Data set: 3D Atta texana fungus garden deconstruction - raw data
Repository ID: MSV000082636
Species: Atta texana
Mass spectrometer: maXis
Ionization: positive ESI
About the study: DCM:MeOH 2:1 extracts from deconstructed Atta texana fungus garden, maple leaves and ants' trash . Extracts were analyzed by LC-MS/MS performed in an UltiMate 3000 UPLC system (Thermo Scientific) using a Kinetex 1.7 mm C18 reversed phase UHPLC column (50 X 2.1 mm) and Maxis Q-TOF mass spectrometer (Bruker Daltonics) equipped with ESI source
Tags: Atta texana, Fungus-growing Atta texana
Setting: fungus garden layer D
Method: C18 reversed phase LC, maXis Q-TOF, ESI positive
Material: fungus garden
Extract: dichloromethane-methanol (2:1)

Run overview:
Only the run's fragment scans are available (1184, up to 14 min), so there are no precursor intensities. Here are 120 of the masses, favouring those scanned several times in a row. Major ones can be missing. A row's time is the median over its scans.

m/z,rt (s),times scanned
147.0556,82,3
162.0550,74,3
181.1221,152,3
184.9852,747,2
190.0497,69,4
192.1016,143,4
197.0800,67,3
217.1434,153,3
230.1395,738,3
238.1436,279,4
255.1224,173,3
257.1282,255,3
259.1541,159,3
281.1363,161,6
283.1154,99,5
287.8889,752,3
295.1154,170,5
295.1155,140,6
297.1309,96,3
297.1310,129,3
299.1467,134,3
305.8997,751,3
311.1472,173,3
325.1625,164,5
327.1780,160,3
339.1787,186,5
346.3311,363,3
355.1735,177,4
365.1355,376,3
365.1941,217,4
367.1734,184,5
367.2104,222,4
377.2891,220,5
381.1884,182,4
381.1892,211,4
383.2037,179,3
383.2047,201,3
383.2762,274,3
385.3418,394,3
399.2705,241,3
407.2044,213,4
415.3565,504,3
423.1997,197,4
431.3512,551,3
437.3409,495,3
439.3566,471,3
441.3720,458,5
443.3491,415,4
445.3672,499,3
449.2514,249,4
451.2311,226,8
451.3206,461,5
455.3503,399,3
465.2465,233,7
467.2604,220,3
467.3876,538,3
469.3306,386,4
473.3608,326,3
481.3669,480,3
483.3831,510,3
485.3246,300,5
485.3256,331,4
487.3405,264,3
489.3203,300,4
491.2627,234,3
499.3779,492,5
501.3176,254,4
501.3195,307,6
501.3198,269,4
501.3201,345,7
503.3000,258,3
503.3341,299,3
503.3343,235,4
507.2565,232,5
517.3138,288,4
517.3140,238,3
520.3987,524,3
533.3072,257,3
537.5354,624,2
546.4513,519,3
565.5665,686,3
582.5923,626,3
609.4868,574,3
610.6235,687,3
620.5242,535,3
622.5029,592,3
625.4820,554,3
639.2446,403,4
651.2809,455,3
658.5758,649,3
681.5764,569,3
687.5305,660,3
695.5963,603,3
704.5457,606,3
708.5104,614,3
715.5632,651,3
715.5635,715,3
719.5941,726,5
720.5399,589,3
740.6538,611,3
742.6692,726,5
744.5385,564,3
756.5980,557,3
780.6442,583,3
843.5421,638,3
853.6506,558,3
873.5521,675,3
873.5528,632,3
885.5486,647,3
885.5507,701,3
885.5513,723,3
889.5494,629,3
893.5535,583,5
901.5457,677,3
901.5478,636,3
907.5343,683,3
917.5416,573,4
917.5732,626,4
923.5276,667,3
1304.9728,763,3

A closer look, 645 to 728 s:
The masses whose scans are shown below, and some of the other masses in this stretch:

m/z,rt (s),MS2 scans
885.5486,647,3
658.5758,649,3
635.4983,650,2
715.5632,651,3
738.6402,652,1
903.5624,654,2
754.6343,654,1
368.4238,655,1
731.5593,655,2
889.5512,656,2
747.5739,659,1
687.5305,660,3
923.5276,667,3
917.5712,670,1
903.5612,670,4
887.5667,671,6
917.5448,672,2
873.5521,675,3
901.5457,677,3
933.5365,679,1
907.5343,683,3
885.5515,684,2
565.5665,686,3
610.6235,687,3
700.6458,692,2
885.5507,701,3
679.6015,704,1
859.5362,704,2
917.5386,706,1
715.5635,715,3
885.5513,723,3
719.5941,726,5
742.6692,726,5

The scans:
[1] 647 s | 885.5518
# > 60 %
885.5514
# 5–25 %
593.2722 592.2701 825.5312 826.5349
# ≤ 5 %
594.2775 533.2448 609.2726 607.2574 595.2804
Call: Ion formula probably C55H73N4O6+. A better scan would help confirm this.
Fragment ions: 885.5514 C55H73N4O6+ (precursor); 826.5349 C53H70N4O4+•; 825.5312 C53H69N4O4+ (C2H4O2 lost); 609.2726 C35H37N4O6+; 607.2574 C35H35N4O6+; 595.2804 C36H39N2O6+; 593.2722 C35H37N4O5+; 592.2701 C37H38NO6+; 533.2448 C34H33N2O4+

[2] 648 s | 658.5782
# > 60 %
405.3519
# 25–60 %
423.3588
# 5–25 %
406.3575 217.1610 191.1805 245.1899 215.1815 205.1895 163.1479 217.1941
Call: Ion formula probably C42H76NO4+. A better scan would help confirm this. Some main peaks are unassigned, so the spectrum may be mixed.

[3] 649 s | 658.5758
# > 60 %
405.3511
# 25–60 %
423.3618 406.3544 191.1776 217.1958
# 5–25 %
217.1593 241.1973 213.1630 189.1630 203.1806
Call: The ion is C42H76NO4+.

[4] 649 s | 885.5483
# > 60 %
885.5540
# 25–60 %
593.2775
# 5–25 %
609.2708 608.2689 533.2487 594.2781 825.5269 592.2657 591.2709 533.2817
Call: Ion formula probably C55H73N4O6+. A better scan would help confirm this.
Fragment ions: 885.5540 C55H73N4O6+ (precursor); 825.5269 C53H69N4O4+ (C2H4O2 lost); 609.2708 C35H37N4O6+; 593.2775 C35H37N4O5+; 592.2657 C37H38NO6+; 591.2709 C38H39O6+
Structure candidates for C55H72N4O6 [M+H]+, most likely first: Pheophytin-b, C=Cc1c(C)c2cc3nc(c4c5[nH]c(cc6nc(cc1[nH]2)C(C=O)=C6CC)c(C)c5C(=O)C4C(=O)OC)C(CCC(=O)OCC=C(C)CCCC(C)CCCC(C)CCCC(C)C)C3C (0.10); C=CC1=C(CO)c2cc3[nH]c(cc4nc(c5c6[nH]c(cc1n2)c(C)c6C(O)=C5C(=O)OC)C(CCC(=O)OCC=C(C)CCCC(C)CCCC(C)CCCC(C)C)C4C)c(C)c3C=C (0.04); CCC1c2cc3[nH]c4c(c3C)C(=O)C(C(=O)OC)=c4c3nc(cc4[nH]c(cc(n2)C1C)c(=C(C)O)c4C)C(C)C3CCC(=O)OCC=C(C)CCCC(C)CCC=C(C)CCC=C(C)C (0.04); C=CC1=C(C)c2cc3[nH]c(c4c5nc(cc6[nH]c(cc1n2)c(C=O)c6CC)C(C)=C5C(=O)C4C(=O)OC)C(CCC(=O)OCC=C(C)CCCC(C)CCCC(C)CCCC(C)C)C3C (0.03); not listed (0.79)

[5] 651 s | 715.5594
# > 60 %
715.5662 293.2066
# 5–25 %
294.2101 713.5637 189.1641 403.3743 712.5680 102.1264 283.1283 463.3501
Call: Ion formula probably C46H76NaO4+. A better scan would help confirm this.

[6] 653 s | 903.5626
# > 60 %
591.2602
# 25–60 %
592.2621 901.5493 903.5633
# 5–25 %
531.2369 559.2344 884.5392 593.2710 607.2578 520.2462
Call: Ion C55H75N4O7+, likely [M+H]+ of C55H74N4O7; structure open. A better scan would help confirm this.
Fragment ions: 903.5633 C55H75N4O7+ (precursor); 884.5392 C55H72N4O6+•; 607.2578 C35H35N4O6+; 591.2602 C35H35N4O5+; 559.2344 C34H31N4O4+

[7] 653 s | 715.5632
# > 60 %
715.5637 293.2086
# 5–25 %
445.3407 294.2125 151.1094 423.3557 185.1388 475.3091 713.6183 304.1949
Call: Ion formula probably C46H76NaO4+. A better scan would help confirm this.
Fragment ions: 715.5637 C46H76NaO4+ (precursor); 293.2086 C16H30NaO3+; 151.1094 C8H16NaO+

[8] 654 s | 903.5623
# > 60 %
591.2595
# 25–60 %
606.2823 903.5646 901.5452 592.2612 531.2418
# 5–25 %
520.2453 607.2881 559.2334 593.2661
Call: Ion C55H75N4O7+, likely [M+H]+ of C55H74N4O7; structure open. A better scan would help confirm this.
Fragment ions: 903.5646 C55H75N4O7+ (precursor); 606.2823 C38H40NO6+; 591.2595 C35H35N4O5+; 559.2334 C34H31N4O4+; 531.2418 C35H33NO4+•

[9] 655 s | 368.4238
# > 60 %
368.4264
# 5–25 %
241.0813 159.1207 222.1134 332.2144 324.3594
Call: Ion formula probably C25H54N+.

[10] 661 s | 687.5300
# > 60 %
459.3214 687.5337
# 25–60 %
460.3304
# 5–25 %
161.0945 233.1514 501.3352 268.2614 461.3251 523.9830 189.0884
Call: Ion formula probably C44H72NaO4+. This ion alone may not settle the call.
Fragment ions: 687.5337 C44H72NaO4+ (precursor); 501.3352 C32H46NaO3+; 460.3304 C30H45NaO2+•; 459.3214 C30H44NaO2+; 233.1514 C13H22NaO2+; 189.0884 C10H14NaO2+; 161.0945 C9H14NaO+

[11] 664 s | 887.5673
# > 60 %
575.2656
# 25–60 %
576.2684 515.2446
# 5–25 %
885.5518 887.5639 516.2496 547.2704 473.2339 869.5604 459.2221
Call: Ion formula probably C55H75N4O6+. Likely class: Tetrapyrroles and derivatives. A better scan would help confirm this.
Fragment ions: 887.5639 C55H75N4O6+ (precursor); 869.5604 C55H73N4O5+ (H2O lost); 575.2656 C35H35N4O4+; 547.2704 C34H35N4O3+; 459.2221 C23H31N4O6+

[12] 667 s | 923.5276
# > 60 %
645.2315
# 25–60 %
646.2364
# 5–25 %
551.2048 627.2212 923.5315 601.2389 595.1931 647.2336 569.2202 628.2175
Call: Ion formula probably C55H72N4NaO7+. This ion alone may not settle the call.
Fragment ions: 923.5315 C55H72N4NaO7+ (precursor); 627.2212 C35H32N4NaO6+; 601.2389 C34H34N4NaO5+; 595.1931 C34H28N4NaO5+; 569.2202 C35H29N4O4+

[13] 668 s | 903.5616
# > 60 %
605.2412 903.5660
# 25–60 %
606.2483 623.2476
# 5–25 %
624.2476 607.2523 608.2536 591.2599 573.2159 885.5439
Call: Ion formula probably C55H75N4O7+.
Fragment ions: 903.5660 C55H75N4O7+ (precursor); 623.2476 C35H35N4O7+; 608.2536 C36H36N2O7+•; 606.2483 C37H36NO7+; 605.2412 C35H33N4O6+; 591.2599 C35H35N4O5+; 573.2159 C36H31NO6+•
Structure candidates for C55H74N4O7 [M+H]+, most likely first: C=Cc1c(C)c2cc3nc(c4c5[nH]c(cc6nc(cc1[nH]2)C(C=O)=C6CC)c(C)c5C(=O)C4(O)C(=O)OC)C(CCC(=O)OCCC(C)CCCC(C)CCCC(C)CCCC(C)C)C3C (in silico) (0.10); not listed (0.90)

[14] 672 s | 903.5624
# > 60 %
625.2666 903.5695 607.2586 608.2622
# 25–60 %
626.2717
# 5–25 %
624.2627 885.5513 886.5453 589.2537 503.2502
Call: Losses from the precursor: H2O to 885.5513. Formula: undetermined. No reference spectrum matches.

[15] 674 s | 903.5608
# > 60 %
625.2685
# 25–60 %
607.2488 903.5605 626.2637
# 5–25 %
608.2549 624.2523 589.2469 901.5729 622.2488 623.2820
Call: Ion formula probably C55H75N4O7+.

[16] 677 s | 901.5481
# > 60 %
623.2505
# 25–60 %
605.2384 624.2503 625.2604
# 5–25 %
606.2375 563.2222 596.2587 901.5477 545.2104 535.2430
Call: Tentatively C=CC1=C(C)C2=NC1=CC1=NC(=C(CC)C1=CO)C=c1[nH]c3c(c1C)C(=O)C(O)(C(=O)OC)C=3C1=NC(=C2)C(C)C1CCC(=O)OCC=C(C)CCCC(C)CCCC(C)CCCC(C)C or a related isomer (C55H72N4O7, [M+H]+).
Fragment ions: 901.5477 C55H73N4O7+ (precursor); 623.2505 C35H35N4O7+; 606.2375 C36H34N2O7+•; 605.2384 C35H33N4O6+; 535.2430 C30H35N2O7+

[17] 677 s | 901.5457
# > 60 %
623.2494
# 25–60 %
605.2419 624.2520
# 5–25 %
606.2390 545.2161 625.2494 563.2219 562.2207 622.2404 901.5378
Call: Tentatively C=CC1=C(C)C2=NC1=CC1=NC(=C(CC)C1=CO)C=c1[nH]c3c(c1C)C(=O)C(O)(C(=O)OC)C=3C1=NC(=C2)C(C)C1CCC(=O)OCC=C(C)CCCC(C)CCCC(C)CCCC(C)C or a related isomer (C55H72N4O7, [M+H]+).
Fragment ions: 901.5378 C55H73N4O7+ (precursor); 623.2494 C35H35N4O7+; 605.2419 C35H33N4O6+; 562.2207 C35H32NO6+; 545.2161 C33H29N4O4+

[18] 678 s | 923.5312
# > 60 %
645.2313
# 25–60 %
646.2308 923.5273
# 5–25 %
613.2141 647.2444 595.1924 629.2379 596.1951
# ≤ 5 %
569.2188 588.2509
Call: Ion C55H72N4NaO7+, likely [M+Na]+ of C55H72N4O7; structure open. A better scan would help confirm this.
Fragment ions: 923.5273 C55H72N4NaO7+ (precursor); 647.2444 C35H36N4NaO7+; 595.1924 C34H28N4NaO5+; 569.2188 C35H29N4O4+

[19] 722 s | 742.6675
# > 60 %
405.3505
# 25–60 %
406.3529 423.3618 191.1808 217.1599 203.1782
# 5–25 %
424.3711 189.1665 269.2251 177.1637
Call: Formula: undetermined. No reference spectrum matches.

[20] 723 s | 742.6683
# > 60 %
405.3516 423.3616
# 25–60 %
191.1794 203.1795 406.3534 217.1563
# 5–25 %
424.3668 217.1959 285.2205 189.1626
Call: Tentatively C=C1C(O)CC2(C)C(O)CC3(C)C(CCC4C5(C)CCC(OC(=O)CCCCCCCCCCCCCCCCC)C(C)(C)C5CCC43C)C2C1C or a related isomer (C48H84O4, [M+NH4]+).
Fragment ions: 405.3516 C30H45+; 285.2205 C20H29O+; 217.1959 C16H25+; 203.1795 C15H23+; 191.1794 C14H23+; 189.1626 C14H21+

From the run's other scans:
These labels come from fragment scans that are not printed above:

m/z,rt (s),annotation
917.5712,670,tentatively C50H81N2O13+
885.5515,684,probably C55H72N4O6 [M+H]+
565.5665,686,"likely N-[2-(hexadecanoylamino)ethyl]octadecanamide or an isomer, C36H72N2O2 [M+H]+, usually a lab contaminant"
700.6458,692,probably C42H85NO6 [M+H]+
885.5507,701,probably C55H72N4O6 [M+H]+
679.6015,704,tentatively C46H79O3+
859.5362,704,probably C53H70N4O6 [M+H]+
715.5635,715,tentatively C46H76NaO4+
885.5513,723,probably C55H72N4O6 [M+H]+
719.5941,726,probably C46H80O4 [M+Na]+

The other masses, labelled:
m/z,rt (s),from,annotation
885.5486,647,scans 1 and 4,tentatively C55H73N4O6+
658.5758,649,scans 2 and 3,tentatively C42H76NO4+ (the spectrum may be mixed)
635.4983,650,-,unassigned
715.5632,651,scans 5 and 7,tentatively C46H76NaO4+
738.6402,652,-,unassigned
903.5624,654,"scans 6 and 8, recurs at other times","probably C55H74N4O7 [M+H]+ (perhaps background, or a peak's tail)"
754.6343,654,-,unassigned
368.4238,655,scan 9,tentatively C25H54N+
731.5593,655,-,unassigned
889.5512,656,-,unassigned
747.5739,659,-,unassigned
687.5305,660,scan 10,tentatively C44H72NaO4+
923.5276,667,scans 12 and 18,probably C55H72N4O7 [M+Na]+
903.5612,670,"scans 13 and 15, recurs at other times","tentatively C55H75N4O7+ (perhaps background, or a peak's tail)"
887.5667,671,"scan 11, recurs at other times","tentatively C55H75N4O6+ (perhaps background, or a peak's tail)"
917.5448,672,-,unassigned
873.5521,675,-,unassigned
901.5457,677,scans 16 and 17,"tentatively C=CC1=C(C)C2=NC1=CC1=NC(=C(CC)C1=CO)C=c1[nH]c3c(c1C)C(=O)C(O)(C(=O)OC)C=3C1=NC(=C2)C(C)C1CCC(=O)OCC=C(C)CCCC(C)CCCC(C)CCCC(C)C or an isomer, C55H72N4O7 [M+H]+"
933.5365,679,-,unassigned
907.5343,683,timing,probably [M+Na]+ of the molecule that gives 885.5515 (C55H72N4O6)
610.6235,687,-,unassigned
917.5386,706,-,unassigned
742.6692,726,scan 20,"tentatively C=C1C(O)CC2(C)C(O)CC3(C)C(CCC4C5(C)CCC(OC(=O)CCCCCCCCCCCCCCCCC)C(C)(C)C5CCC43C)C2C1C or an isomer, C48H84O4 [M+NH4]+"

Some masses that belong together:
- At 684 s, 2 masses probably come from one molecule, C55H72N4O6: 885.5515 [M+H]+ and 907.5343 [M+Na]+.